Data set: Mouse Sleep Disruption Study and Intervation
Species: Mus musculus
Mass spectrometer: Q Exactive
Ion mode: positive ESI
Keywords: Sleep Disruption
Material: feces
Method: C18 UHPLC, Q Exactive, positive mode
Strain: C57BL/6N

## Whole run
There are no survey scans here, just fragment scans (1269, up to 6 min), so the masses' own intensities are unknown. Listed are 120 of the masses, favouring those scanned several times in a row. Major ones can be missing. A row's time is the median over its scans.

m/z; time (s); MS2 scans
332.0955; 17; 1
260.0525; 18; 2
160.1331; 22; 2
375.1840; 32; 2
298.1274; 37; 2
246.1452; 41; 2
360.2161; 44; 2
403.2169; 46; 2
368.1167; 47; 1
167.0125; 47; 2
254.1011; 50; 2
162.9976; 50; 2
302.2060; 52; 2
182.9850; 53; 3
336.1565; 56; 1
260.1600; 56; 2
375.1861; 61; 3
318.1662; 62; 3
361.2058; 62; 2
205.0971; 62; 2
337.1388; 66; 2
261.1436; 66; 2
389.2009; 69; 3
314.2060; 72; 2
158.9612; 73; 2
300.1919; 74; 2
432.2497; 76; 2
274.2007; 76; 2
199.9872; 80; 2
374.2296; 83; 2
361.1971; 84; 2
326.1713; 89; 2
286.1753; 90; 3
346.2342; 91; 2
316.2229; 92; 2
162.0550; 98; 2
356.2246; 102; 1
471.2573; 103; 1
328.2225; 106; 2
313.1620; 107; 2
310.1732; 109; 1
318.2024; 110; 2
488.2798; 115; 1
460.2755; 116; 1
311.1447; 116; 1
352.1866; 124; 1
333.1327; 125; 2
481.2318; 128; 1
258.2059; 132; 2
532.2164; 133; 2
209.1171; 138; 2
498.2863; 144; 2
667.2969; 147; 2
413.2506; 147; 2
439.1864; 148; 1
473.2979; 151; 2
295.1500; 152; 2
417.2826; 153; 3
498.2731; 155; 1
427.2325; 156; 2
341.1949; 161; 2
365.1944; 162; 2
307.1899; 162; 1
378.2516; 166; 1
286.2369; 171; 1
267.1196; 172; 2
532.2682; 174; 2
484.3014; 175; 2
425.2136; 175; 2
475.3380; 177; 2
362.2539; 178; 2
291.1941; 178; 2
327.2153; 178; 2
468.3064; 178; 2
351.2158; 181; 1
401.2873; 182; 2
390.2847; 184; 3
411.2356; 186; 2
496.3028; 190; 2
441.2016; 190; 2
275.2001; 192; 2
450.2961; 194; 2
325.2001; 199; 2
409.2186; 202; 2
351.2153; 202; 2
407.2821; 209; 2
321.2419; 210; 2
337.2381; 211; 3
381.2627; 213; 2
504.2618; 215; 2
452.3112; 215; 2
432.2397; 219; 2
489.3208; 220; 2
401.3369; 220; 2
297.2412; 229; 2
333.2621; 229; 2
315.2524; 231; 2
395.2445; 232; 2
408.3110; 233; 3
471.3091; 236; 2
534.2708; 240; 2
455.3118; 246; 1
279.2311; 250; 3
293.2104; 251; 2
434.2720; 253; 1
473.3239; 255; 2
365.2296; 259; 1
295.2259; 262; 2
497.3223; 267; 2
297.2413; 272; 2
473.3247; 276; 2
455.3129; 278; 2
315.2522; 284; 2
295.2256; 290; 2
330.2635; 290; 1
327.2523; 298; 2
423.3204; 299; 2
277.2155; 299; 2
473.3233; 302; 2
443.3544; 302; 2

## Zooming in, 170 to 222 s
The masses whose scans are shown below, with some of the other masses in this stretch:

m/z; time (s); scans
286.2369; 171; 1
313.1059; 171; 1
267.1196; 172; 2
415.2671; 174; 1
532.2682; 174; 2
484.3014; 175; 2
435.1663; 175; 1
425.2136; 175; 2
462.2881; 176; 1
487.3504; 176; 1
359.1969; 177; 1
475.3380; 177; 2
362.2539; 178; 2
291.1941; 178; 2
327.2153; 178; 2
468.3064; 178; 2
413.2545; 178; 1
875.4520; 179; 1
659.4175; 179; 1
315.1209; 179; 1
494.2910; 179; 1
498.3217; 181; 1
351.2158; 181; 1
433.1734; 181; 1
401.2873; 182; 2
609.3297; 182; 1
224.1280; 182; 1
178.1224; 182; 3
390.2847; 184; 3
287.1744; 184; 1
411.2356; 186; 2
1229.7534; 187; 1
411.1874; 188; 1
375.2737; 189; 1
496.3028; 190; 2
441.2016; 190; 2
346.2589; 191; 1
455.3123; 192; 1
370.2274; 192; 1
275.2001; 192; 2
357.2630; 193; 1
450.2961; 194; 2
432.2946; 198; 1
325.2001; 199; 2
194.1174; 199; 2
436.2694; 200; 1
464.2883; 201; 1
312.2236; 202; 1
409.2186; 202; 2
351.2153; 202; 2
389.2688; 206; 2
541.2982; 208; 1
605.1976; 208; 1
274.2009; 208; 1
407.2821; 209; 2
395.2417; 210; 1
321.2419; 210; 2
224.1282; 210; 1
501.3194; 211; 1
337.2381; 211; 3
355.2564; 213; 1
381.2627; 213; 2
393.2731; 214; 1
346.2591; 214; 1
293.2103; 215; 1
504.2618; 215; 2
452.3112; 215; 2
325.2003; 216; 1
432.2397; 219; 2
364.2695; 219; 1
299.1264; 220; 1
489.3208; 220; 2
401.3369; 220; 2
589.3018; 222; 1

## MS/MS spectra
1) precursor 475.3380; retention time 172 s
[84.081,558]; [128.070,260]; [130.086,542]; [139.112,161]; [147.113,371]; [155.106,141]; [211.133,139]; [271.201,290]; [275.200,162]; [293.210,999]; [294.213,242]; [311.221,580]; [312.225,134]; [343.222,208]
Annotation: Ion formula probably C24H47N2O7+.
Annotated peaks:
- m/z 84.081 C5H10N+
- m/z 128.070 C6H10NO2+
- m/z 130.086 C6H12NO2+
- m/z 139.112 C9H15O+
- m/z 147.113 C6H15N2O2+
- m/z 155.106 C9H15O2+
- m/z 211.133 C12H19O3+
- m/z 271.201 C14H27N2O3+
- m/z 311.221 C18H31O4+ (loss of C6H16N2O3)
- m/z 343.222 C17H31N2O5+ (loss of C7H16O2)

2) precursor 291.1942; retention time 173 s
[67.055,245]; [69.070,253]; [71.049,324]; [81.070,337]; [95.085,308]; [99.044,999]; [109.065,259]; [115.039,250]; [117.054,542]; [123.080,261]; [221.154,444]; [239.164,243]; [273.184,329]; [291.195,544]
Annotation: Ion formula C18H27O3+; adduct and structure open.
Annotated peaks:
- m/z 67.055 C5H7+
- m/z 69.070 C5H9+
- m/z 71.049 C4H7O+
- m/z 81.070 C6H9+
- m/z 95.085 C7H11+ (loss of C11H16O3)
- m/z 99.044 C5H7O2+ (loss of C13H20O)
- m/z 109.065 C7H9O+ (loss of C11H18O2)
- m/z 115.039 C5H7O3+ (loss of C13H20)
- m/z 117.054 C5H9O3+ (loss of C13H18)
- m/z 123.080 C8H11O+ (loss of C10H16O2)
- m/z 221.154 C14H21O2+ (loss of C4H6O)
- m/z 239.164 C14H23O3+ (loss of C4H4)
- m/z 273.184 C18H25O2+ (loss of H2O)
- m/z 291.195 precursor

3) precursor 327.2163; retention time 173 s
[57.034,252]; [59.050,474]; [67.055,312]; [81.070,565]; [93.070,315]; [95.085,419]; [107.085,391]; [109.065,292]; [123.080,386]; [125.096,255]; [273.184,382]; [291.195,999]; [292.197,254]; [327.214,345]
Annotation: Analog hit: FA 18:3;O2 | [M+H-H2O]+ | delta +34.0055 | +H2O2. Ion formula C18H31O5+. Most simply two hydroxyls across a double bond, position undetermined. The scaffold is a hypothesis.
Annotated peaks:
- m/z 57.034 C3H5O+
- m/z 67.055 C5H7+
- m/z 81.070 C6H9+
- m/z 93.070 C7H9+
- m/z 95.085 C7H11+
- m/z 107.085 C8H11+
- m/z 109.065 C7H9O+
- m/z 123.080 C8H11O+
- m/z 125.096 C8H13O+
- m/z 327.214 precursor

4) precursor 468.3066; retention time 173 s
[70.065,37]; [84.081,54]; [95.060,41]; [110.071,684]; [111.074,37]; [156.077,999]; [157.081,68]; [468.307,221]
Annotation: Ion formula C24H42N3O6+; adduct and structure open.
Annotated peaks:
- m/z 84.081 C5H10N+
- m/z 95.060 C5H7N2+
- m/z 110.071 C5H8N3+
- m/z 156.077 C6H10N3O2+
- m/z 468.307 precursor

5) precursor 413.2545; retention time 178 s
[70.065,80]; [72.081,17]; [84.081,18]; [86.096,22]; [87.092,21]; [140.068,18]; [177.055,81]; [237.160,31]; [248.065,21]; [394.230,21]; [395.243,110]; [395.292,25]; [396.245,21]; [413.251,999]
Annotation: Ion formula probably C23H33N4O3+. Another ion of the same compound would help confirm this.
Annotated peaks:
- m/z 70.065 C4H8N+
- m/z 72.081 C4H10N+
- m/z 84.081 C5H10N+
- m/z 86.096 C5H12N+
- m/z 87.092 C4H11N2+
- m/z 140.068 C5H8N4O+•
- m/z 177.055 C10H9O3+
- m/z 237.160 C13H21N2O2+ (loss of C10H12N2O)
- m/z 395.243 C23H31N4O2+ (loss of H2O)
- m/z 413.251 precursor

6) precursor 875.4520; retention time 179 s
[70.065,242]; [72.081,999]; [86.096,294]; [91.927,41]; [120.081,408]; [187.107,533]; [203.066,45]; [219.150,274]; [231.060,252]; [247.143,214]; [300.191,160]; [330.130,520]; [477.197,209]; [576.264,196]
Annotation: Ion C41H63N8O13+, likely [M+H]+ of C41H62N8O13; structure open. A better scan would help confirm this.
Annotated peaks:
- m/z 70.065 C4H8N+
- m/z 72.081 C4H10N+
- m/z 86.096 C5H12N+
- m/z 120.081 C8H10N+
- m/z 187.107 C8H15N2O3+
- m/z 203.066 C7H11N2O5+
- m/z 219.150 C13H19N2O+
- m/z 231.060 C8H11N2O6+
- m/z 247.143 C14H19N2O2+

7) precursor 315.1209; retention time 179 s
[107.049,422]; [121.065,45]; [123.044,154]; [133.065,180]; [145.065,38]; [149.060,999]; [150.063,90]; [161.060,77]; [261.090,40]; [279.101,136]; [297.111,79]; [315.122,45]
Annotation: Ion C18H19O5+, likely [M+H]+ of C18H18O5; structure open. Likely class: Furanoid lignans.
Annotated peaks:
- m/z 107.049 C7H7O+
- m/z 121.065 C8H9O+ (loss of C10H10O4)
- m/z 123.044 C7H7O2+ (loss of C11H12O3)
- m/z 133.065 C9H9O+ (loss of C9H10O4)
- m/z 149.060 C9H9O2+ (loss of C9H10O3)
- m/z 161.060 C10H9O2+ (loss of C8H10O3)
- m/z 261.090 C18H13O2+ (loss of 3 H2O)
- m/z 279.101 C18H15O3+ (loss of 2 H2O)
- m/z 297.111 C18H17O4+ (loss of H2O)
- m/z 315.122 precursor
Candidates for C18H18O5 [M+H]+, with the chance of each:
- 4-Hydroxyenterolactone, O=C1OCC(Cc2cccc(O)c2)C1Cc1ccc(O)c(O)c1, p=23%
- 4'-Hydroxyenterolactone, O=C1OCC(Cc2ccc(O)c(O)c2)C1Cc1cccc(O)c1, p=20%
- 5-Hydroxyenterolactone, O=C1OCC(Cc2cccc(O)c2)C1Cc1cc(O)cc(O)c1, p=6%
- 2'-Hydroxyenterolactone, O=C1OCC(Cc2cccc(O)c2O)C1Cc1cccc(O)c1, p=5%
- none of these, p=46%

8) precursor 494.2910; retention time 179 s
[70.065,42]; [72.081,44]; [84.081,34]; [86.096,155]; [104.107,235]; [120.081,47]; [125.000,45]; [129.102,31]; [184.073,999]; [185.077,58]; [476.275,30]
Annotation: By mass alone: 104.107 C5H14NO+, 86.096 C5H12N+.

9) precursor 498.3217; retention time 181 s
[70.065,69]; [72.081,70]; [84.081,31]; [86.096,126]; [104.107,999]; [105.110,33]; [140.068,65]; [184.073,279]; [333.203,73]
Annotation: A weak lead: LPC 15:0;O, C23H48NO8P, [M+H]+.
Annotated peaks:
- m/z 70.065 C4H8N+
- m/z 72.081 C4H10N+
- m/z 86.096 C5H12N+
- m/z 104.107 C5H14NO+
- m/z 184.073 C5H15NO4P+
- m/z 333.203 C20H29O4+

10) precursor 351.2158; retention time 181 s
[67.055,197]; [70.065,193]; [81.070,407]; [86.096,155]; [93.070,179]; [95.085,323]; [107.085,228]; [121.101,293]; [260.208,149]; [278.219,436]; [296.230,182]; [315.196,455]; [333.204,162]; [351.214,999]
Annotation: Mass differences fit H2O to 333.204, 2 H2O to 315.196. By mass alone: 121.101 C9H13+, 107.085 C8H11+, 95.085 C7H11+, 93.070 C7H9+, 86.096 C5H12N+, 81.070 C6H9+, 70.065 C4H8N+, 67.055 C5H7+.

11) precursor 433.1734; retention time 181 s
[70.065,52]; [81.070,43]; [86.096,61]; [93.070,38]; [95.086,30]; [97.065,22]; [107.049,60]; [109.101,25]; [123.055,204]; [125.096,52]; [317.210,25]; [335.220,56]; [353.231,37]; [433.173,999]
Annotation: [M+Na]+ of C23H26N2O5; best candidate, uncertain: COc1cc(C=CC(=O)NCCCCNC(=O)C=Cc2ccc(O)cc2)ccc1O. Likely class: Cinnamic acids and derivatives. Another ion of the same compound would help confirm this.
Annotated peaks:
- m/z 70.065 C4H8N+
- m/z 81.070 C6H9+
- m/z 86.096 C5H12N+
- m/z 93.070 C7H9+
- m/z 95.086 C7H11+
- m/z 97.065 C6H9O+
- m/z 107.049 C7H7O+
- m/z 109.101 C8H13+
- m/z 123.055 C6H7N2O+
- m/z 125.096 C8H13O+
- m/z 433.173 precursor

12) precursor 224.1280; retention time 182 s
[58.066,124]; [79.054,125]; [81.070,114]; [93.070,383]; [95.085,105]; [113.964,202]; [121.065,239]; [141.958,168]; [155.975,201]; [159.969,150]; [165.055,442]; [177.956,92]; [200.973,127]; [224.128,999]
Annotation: Ion formula C12H18NO3+; adduct and structure open.
Annotated peaks:
- m/z 58.066 C3H8N+ (loss of C9H10O3)
- m/z 79.054 C6H7+ (loss of C6H11NO3)
- m/z 81.070 C6H9+ (loss of C6H9NO3)
- m/z 93.070 C7H9+ (loss of C5H9NO3)
- m/z 95.085 C7H11+ (loss of C5H7NO3)
- m/z 121.065 C8H9O+ (loss of C4H9NO2)
- m/z 165.055 C9H9O3+ (loss of C3H9N)
- m/z 224.128 precursor

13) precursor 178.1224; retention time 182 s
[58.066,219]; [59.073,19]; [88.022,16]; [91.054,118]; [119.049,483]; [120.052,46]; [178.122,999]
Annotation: Ion formula C11H16NO+; adduct and structure open. Likely class: Benzene and substituted derivatives.
Annotated peaks:
- m/z 58.066 C3H8N+ (loss of C8H8O)
- m/z 91.054 C7H7+ (loss of C4H9NO)
- m/z 119.049 C8H7O+ (loss of C3H9N)
- m/z 178.122 precursor
Candidates for C11H16NO [M]+, with the chance of each:
- (3-formylphenyl)methyl-trimethylazanium, C[N+](C)(C)Cc1cccc(C=O)c1, p=34%
- (2-formylphenyl)methyl-trimethylazanium, C[N+](C)(C)Cc1ccccc1C=O, p=27%
- trimethyl(phenacyl)azanium, C[N+](C)(C)CC(=O)c1ccccc1, p=16%
- (4-formylphenyl)methyl-trimethylazanium, C[N+](C)(C)Cc1ccc(C=O)cc1, p=4%
- none of these, p=19%

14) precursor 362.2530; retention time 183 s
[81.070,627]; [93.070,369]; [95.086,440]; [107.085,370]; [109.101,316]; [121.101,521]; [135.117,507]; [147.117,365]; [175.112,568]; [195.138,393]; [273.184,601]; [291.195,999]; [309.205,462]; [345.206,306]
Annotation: Ion C18H36NO6+, likely [M+NH4]+ of C18H32O6; structure open.
Annotated peaks:
- m/z 81.070 C6H9+
- m/z 93.070 C7H9+
- m/z 95.086 C7H11+
- m/z 107.085 C8H11+
- m/z 109.101 C8H13+
- m/z 121.101 C9H13+
- m/z 135.117 C10H15+
- m/z 147.117 C11H15+
- m/z 175.112 C12H15O+
- m/z 195.138 C12H19O2+
- m/z 273.184 C18H25O2+
- m/z 291.195 C18H27O3+
- m/z 309.205 C18H29O4+ (loss of 2 H2O + NH3)
Candidates for C18H32O6 [M+NH4]+, with the chance of each:
- delta14-10-PhytoF, CCC(O)C=CC1OC(C(O)CCCCCCCC(=O)O)CC1O, p=13%
- delta14-9-PhytoF, CCC(O)C=CC(O)C1CC(O)C(CCCCCCCC(=O)O)O1, p=9%
- delta10-13-PhytoF, CCC1OC(C(O)C=CC(O)CCCCCCCC(=O)O)CC1O, p=4%
- FA 18:2+4O, CCC(O)C1CC(O)C(C=CC(O)CCCCCCCC(=O)O)O1, p=4%
- none of these, p=70%

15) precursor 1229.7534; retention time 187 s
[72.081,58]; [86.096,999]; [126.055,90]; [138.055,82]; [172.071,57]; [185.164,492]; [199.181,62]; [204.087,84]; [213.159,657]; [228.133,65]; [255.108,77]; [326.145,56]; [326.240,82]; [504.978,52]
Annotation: By mass alone: 86.096 C5H12N+, 72.081 C4H10N+.

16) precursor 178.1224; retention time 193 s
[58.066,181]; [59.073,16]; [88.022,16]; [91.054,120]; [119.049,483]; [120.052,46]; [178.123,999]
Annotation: Ion formula C11H16NO+; adduct and structure open.
Annotated peaks:
- m/z 58.066 C3H8N+ (loss of C8H8O)
- m/z 91.054 C7H7+ (loss of C4H9NO)
- m/z 119.049 C8H7O+ (loss of C3H9N)
- m/z 178.123 precursor
Candidates for C11H16NO [M]+, with the chance of each:
- (3-formylphenyl)methyl-trimethylazanium, C[N+](C)(C)Cc1cccc(C=O)c1, p=34%
- (2-formylphenyl)methyl-trimethylazanium, C[N+](C)(C)Cc1ccccc1C=O, p=27%
- trimethyl(phenacyl)azanium, C[N+](C)(C)CC(=O)c1ccccc1, p=16%
- (4-formylphenyl)methyl-trimethylazanium, C[N+](C)(C)Cc1ccc(C=O)cc1, p=4%
- none of these, p=19%

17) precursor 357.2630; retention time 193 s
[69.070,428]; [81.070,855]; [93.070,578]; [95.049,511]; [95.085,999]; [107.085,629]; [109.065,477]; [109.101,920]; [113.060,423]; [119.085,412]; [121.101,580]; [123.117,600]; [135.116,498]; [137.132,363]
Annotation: By mass alone: 137.132 C10H17+, 135.116 C10H15+, 123.117 C9H15+, 121.101 C9H13+, 119.085 C9H11+, 109.101 C8H13+, 107.085 C8H11+, 95.085 C7H11+, 93.070 C7H9+, 81.070 C6H9+, 69.070 C5H9+.

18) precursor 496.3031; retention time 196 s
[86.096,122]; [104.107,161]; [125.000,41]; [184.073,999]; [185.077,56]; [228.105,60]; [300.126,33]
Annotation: Lipid PC 15:0 (C23H46NO8P, [M+H]+); chains and positions are not fixed.
Annotated peaks:
- m/z 86.096 C5H12N+
- m/z 104.107 C5H14NO+
- m/z 125.000 C2H6O4P+
- m/z 184.073 C5H15NO4P+

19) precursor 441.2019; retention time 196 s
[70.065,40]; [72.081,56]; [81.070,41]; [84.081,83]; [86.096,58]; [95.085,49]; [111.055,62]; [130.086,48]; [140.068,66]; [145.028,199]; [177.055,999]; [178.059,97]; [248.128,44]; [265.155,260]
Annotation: [M+H]+ of C24H28N2O6: Diferuloyl putrescine, COc1cc(C=CC(=O)NCCCCNC(=O)C=Cc2ccc(O)c(OC)c2)ccc1O.
Annotated peaks:
- m/z 70.065 C4H8N+
- m/z 72.081 C4H10N+
- m/z 81.070 C6H9+
- m/z 84.081 C5H10N+
- m/z 86.096 C5H12N+
- m/z 95.085 C7H11+
- m/z 111.055 C5H7N2O+
- m/z 130.086 C6H12NO2+
- m/z 145.028 C9H5O2+
- m/z 177.055 C10H9O3+ feruloyl acylium
- m/z 248.128 C14H18NO3+ (*CCCCNC(=O)C=Cc1ccc(O)c(OC)c1)
- m/z 265.155 C14H21N2O3+ (*NCCCCNC(=O)C=Cc1ccc(O)c(OC)c1)
Candidates for C24H28N2O6 [M+H]+, with the chance of each:
- Diferuloyl putrescine, COc1cc(C=CC(=O)NCCCCNC(=O)C=Cc2ccc(O)c(OC)c2)ccc1O, p=92%
- none of these, p=8%

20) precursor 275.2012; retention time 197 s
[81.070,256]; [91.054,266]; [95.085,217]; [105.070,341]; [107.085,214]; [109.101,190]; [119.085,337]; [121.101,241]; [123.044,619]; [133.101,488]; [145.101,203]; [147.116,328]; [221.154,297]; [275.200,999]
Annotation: Precursor ion composition C18H27O2+; no structure assigned.
Annotated peaks:
- m/z 81.070 C6H9+ (loss of C12H18O2)
- m/z 91.054 C7H7+ (loss of C11H20O2)
- m/z 95.085 C7H11+ (loss of C11H16O2)
- m/z 105.070 C8H9+ (loss of C10H18O2)
- m/z 107.085 C8H11+ (loss of C10H16O2)
- m/z 109.101 C8H13+ (loss of C10H14O2)
- m/z 119.085 C9H11+ (loss of C9H16O2)
- m/z 121.101 C9H13+ (loss of C9H14O2)
- m/z 123.044 C7H7O2+ (loss of C11H20)
- m/z 133.101 C10H13+ (loss of C8H14O2)
- m/z 145.101 C11H13+ (loss of C7H14O2)
- m/z 147.116 C11H15+ (loss of C7H12O2)
- m/z 221.154 C14H21O2+ (loss of C4H6)
- m/z 275.200 precursor

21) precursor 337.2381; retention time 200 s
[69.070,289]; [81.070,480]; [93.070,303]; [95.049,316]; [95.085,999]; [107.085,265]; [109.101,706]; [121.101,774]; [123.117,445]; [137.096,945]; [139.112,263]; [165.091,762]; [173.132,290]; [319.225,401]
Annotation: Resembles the [M+H-H2O]+ spectrum of FA 18:3;O2 (m/z 293.2111); the precursor differs by +C2H4O. That gives C20H33O4+. The formula is firmer than the structure.
Annotated peaks:
- m/z 69.070 C5H9+
- m/z 81.070 C6H9+
- m/z 93.070 C7H9+
- m/z 95.049 C6H7O+
- m/z 95.085 C7H11+
- m/z 107.085 C8H11+
- m/z 109.101 C8H13+
- m/z 121.101 C9H13+
- m/z 123.117 C9H15+
- m/z 137.096 C9H13O+
- m/z 139.112 C9H15O+ (loss of C11H18O3)
- m/z 165.091 C10H13O2+ (loss of C10H20O2)
- m/z 319.225 C20H31O3+ (loss of H2O)

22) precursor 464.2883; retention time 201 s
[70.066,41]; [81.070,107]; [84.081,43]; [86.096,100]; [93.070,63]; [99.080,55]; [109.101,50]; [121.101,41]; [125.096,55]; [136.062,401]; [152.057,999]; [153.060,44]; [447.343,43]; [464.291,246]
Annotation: By mass alone: 93.070 C7H9+, 86.096 C5H12N+, 81.070 C6H9+.

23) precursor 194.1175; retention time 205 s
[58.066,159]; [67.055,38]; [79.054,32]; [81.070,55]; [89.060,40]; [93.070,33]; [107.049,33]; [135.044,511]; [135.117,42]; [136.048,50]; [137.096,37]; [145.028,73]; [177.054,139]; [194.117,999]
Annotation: Ion formula C11H16NO2+; adduct and structure open.
Annotated peaks:
- m/z 58.066 C3H8N+ (loss of C8H8O2)
- m/z 67.055 C5H7+ (loss of C6H9NO2)
- m/z 79.054 C6H7+ (loss of C5H9NO2)
- m/z 81.070 C6H9+ (loss of C5H7NO2)
- m/z 93.070 C7H9+ (loss of C4H7NO2)
- m/z 107.049 C7H7O+ (loss of C4H9NO)
- m/z 135.044 C8H7O2+ (loss of C3H9N)
- m/z 135.117 C10H15+ (loss of CHNO2)
- m/z 137.096 C9H13O+ (loss of C2H3NO)
- m/z 194.117 precursor
Candidates for C11H16NO2 [M]+, with the chance of each:
- (4-carboxyphenyl)methyl-trimethylazanium, C[N+](C)(C)Cc1ccc(C(=O)O)cc1, p=15%
- none of these, p=85%

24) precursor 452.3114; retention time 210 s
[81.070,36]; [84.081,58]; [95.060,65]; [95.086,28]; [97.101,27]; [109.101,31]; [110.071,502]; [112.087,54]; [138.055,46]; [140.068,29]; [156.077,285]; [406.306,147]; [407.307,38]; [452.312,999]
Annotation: Ion C24H42N3O5+, likely [M+H]+ of C24H41N3O5; structure open.
Annotated peaks:
- m/z 81.070 C6H9+
- m/z 84.081 C5H10N+
- m/z 95.060 C5H7N2+
- m/z 95.086 C7H11+
- m/z 97.101 C7H13+
- m/z 109.101 C8H13+
- m/z 110.071 C5H8N3+
- m/z 112.087 C5H10N3+
- m/z 138.055 C7H8NO2+
- m/z 156.077 C6H10N3O2+
- m/z 406.306 C23H40N3O3+ (loss of CH2O2)
- m/z 452.312 precursor
Candidates for C24H41N3O5 [M+H]+, with the chance of each:
- O=C(O)CCCCCCCCCCCCCCCCC(=O)NC(Cc1cnc[nH]1)C(=O)O (in silico), p=12%
- O=C(CCCCCCCC1OC1CCCCCCCCO)NC(Cc1cnc[nH]1)C(=O)O (in silico), p=4%
- none of these, p=84%

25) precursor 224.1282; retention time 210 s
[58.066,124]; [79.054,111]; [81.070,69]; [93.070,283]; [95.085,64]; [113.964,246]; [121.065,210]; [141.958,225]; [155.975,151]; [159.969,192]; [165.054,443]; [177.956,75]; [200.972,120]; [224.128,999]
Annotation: Ion formula C12H18NO3+; adduct and structure open.
Annotated peaks:
- m/z 58.066 C3H8N+ (loss of C9H10O3)
- m/z 79.054 C6H7+ (loss of C6H11NO3)
- m/z 81.070 C6H9+ (loss of C6H9NO3)
- m/z 93.070 C7H9+ (loss of C5H9NO3)
- m/z 95.085 C7H11+ (loss of C5H7NO3)
- m/z 121.065 C8H9O+ (loss of C4H9NO2)
- m/z 165.054 C9H9O3+ (loss of C3H9N)
- m/z 224.128 precursor

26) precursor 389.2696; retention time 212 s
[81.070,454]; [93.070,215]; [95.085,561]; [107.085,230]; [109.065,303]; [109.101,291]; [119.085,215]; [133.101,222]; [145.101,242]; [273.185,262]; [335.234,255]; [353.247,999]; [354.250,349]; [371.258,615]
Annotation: Ion formula C24H37O4+; adduct and structure open. Likely class: Steroids and steroid derivatives.
Annotated peaks:
- m/z 81.070 C6H9+
- m/z 93.070 C7H9+
- m/z 95.085 C7H11+
- m/z 107.085 C8H11+
- m/z 109.065 C7H9O+
- m/z 109.101 C8H13+
- m/z 119.085 C9H11+
- m/z 133.101 C10H13+
- m/z 145.101 C11H13+
- m/z 273.185 C18H25O2+ (loss of C6H12O2)
- m/z 353.247 C24H33O2+ (loss of 2 H2O)
- m/z 371.258 C24H35O3+ (loss of H2O)

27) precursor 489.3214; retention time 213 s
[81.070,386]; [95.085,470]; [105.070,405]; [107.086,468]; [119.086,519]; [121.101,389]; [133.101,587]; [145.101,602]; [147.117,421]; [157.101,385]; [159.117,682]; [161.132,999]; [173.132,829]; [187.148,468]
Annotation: Ion C29H45O6+, likely [M+H]+ of C29H44O6; structure open.
Annotated peaks:
- m/z 81.070 C6H9+
- m/z 95.085 C7H11+
- m/z 105.070 C8H9+
- m/z 107.086 C8H11+
- m/z 119.086 C9H11+
- m/z 121.101 C9H13+
- m/z 133.101 C10H13+
- m/z 145.101 C11H13+
- m/z 147.117 C11H15+
- m/z 157.101 C12H13+
- m/z 159.117 C12H15+
- m/z 161.132 C12H17+
- m/z 173.132 C13H17+
- m/z 187.148 C14H19+
Candidates for C29H44O6 [M+H]+, with the chance of each:
- CC1(C)CCC2(C(=O)O)CCC3=C(CCC4C3(C)CCC3C4(C)CC(O)C(O)C3(C)C(=O)O)C2C1, p=29%
- none of these, p=71%

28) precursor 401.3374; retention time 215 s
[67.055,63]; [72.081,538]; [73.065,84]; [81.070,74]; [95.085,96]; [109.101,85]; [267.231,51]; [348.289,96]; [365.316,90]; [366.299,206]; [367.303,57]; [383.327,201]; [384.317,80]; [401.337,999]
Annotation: Ion C22H45N2O4+, likely [M+H]+ of C22H44N2O4; structure open.
Annotated peaks:
- m/z 67.055 C5H7+
- m/z 72.081 C4H10N+
- m/z 73.065 C4H9O+
- m/z 81.070 C6H9+
- m/z 95.085 C7H11+
- m/z 109.101 C8H13+
- m/z 267.231 C17H31O2+ (loss of C5H14N2O2)
- m/z 348.289 C22H38NO2+ (loss of 2 H2O + NH3)
- m/z 365.316 C22H41N2O2+ (loss of 2 H2O)
- m/z 366.299 C22H40NO3+ (loss of H2O + NH3)
- m/z 383.327 C22H43N2O3+ (loss of H2O)
- m/z 401.337 precursor

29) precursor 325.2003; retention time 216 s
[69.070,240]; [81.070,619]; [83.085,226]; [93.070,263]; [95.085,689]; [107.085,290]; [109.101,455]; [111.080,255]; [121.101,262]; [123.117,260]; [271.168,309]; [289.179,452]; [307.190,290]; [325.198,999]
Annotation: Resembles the [M+H-2H2O]+ spectrum of FA 18:2;O3 (m/z 293.2111); the precursor differs by +O2. That gives C18H29O5+. The scaffold is a hypothesis.
Annotated peaks:
- m/z 69.070 C5H9+
- m/z 81.070 C6H9+
- m/z 83.085 C6H11+
- m/z 93.070 C7H9+
- m/z 95.085 C7H11+
- m/z 107.085 C8H11+
- m/z 109.101 C8H13+
- m/z 121.101 C9H13+
- m/z 123.117 C9H15+
- m/z 271.168 C18H23O2+ (loss of 3 H2O)
- m/z 289.179 C18H25O3+ (loss of 2 H2O)
- m/z 307.190 C18H27O4+ (loss of H2O)
- m/z 325.198 precursor

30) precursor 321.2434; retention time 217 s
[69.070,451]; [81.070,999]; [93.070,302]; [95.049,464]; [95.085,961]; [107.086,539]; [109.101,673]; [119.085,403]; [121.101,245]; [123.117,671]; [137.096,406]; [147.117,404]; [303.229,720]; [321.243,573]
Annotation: Ion formula C20H33O3+; adduct and structure open.
Annotated peaks:
- m/z 69.070 C5H9+
- m/z 81.070 C6H9+
- m/z 93.070 C7H9+
- m/z 95.049 C6H7O+
- m/z 95.085 C7H11+
- m/z 107.086 C8H11+
- m/z 109.101 C8H13+
- m/z 119.085 C9H11+
- m/z 121.101 C9H13+
- m/z 123.117 C9H15+ (loss of C11H18O3)
- m/z 137.096 C9H13O+ (loss of C11H20O2)
- m/z 147.117 C11H15+ (loss of C9H18O3)
- m/z 321.243 precursor

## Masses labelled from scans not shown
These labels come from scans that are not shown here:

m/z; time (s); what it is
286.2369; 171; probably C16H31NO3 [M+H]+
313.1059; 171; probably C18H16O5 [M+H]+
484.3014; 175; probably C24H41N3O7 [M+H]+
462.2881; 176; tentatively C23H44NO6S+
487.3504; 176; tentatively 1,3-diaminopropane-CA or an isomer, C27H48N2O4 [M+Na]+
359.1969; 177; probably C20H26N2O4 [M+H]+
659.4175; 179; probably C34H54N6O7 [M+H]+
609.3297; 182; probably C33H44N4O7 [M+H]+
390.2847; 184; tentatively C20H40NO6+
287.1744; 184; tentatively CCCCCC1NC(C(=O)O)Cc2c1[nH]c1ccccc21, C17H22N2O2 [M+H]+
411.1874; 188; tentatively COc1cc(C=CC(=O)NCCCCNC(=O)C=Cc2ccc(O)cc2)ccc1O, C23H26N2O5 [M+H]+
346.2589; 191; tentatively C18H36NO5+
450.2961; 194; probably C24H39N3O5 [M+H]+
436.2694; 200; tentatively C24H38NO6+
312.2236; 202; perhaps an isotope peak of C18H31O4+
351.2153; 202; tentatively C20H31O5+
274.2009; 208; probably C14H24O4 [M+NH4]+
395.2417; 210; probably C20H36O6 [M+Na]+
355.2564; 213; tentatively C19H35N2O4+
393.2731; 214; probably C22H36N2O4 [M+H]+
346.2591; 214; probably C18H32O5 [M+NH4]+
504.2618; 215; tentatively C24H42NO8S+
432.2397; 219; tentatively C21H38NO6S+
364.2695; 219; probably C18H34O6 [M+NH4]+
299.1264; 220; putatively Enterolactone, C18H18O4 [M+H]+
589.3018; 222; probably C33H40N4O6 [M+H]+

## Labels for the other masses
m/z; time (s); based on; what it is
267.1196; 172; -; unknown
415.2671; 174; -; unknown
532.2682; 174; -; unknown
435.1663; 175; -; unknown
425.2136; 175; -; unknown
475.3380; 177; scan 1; tentatively C24H47N2O7+
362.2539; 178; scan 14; probably C18H32O6 [M+NH4]+
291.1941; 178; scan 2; C18H27O3+
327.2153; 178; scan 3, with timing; probably [M+H-H2O]+ of the molecule that gives 362.2539 (C18H32O6)
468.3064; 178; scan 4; C24H42N3O6+
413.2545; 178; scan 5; tentatively C23H33N4O3+
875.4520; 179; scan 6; probably C41H62N8O13 [M+H]+
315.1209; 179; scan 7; probably C18H18O5 [M+H]+
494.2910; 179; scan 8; unknown
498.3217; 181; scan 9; tentatively LPC 15:0;O, C23H48NO8P [M+H]+
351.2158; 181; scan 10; unknown
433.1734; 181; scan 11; tentatively COc1cc(C=CC(=O)NCCCCNC(=O)C=Cc2ccc(O)cc2)ccc1O, C23H26N2O5 [M+Na]+
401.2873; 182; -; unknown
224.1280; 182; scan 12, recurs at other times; C12H18NO3+ (perhaps background, or a peak's tail)
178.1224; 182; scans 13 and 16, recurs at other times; C11H16NO+ (perhaps background, or a peak's tail)
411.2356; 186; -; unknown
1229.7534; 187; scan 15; unknown
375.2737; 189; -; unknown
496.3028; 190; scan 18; PC 15:0, C23H46NO8P [M+H]+
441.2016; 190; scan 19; Diferuloyl putrescine, C24H28N2O6 [M+H]+
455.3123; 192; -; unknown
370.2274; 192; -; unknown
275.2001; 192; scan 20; C18H27O2+
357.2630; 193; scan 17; unknown
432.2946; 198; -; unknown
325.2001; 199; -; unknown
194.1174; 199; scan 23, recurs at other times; C11H16NO2+ (perhaps background, or a peak's tail)
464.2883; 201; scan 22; unknown
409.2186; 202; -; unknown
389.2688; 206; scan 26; C24H37O4+
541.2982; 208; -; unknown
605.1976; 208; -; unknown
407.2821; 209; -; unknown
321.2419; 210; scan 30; C20H33O3+
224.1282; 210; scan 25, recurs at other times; C12H18NO3+ (perhaps background, or a peak's tail)
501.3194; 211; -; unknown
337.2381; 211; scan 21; C20H33O4+
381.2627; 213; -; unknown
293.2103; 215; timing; probably [M+H-2H2O]+ of the molecule that gives 346.2591 (C18H32O5)
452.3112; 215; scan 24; probably C24H41N3O5 [M+H]+
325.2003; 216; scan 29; C18H29O5+
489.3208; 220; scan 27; probably C29H44O6 [M+H]+
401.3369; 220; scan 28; probably C22H44N2O4 [M+H]+

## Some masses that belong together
- At 178 s, 2 masses probably come from one molecule, C18H32O6: 362.2539 [M+NH4]+ and 327.2153 [M+H-H2O]+.
- At 214 s, 2 masses probably come from one molecule, C18H32O5: 346.2591 [M+NH4]+ and 293.2103 [M+H-2H2O]+.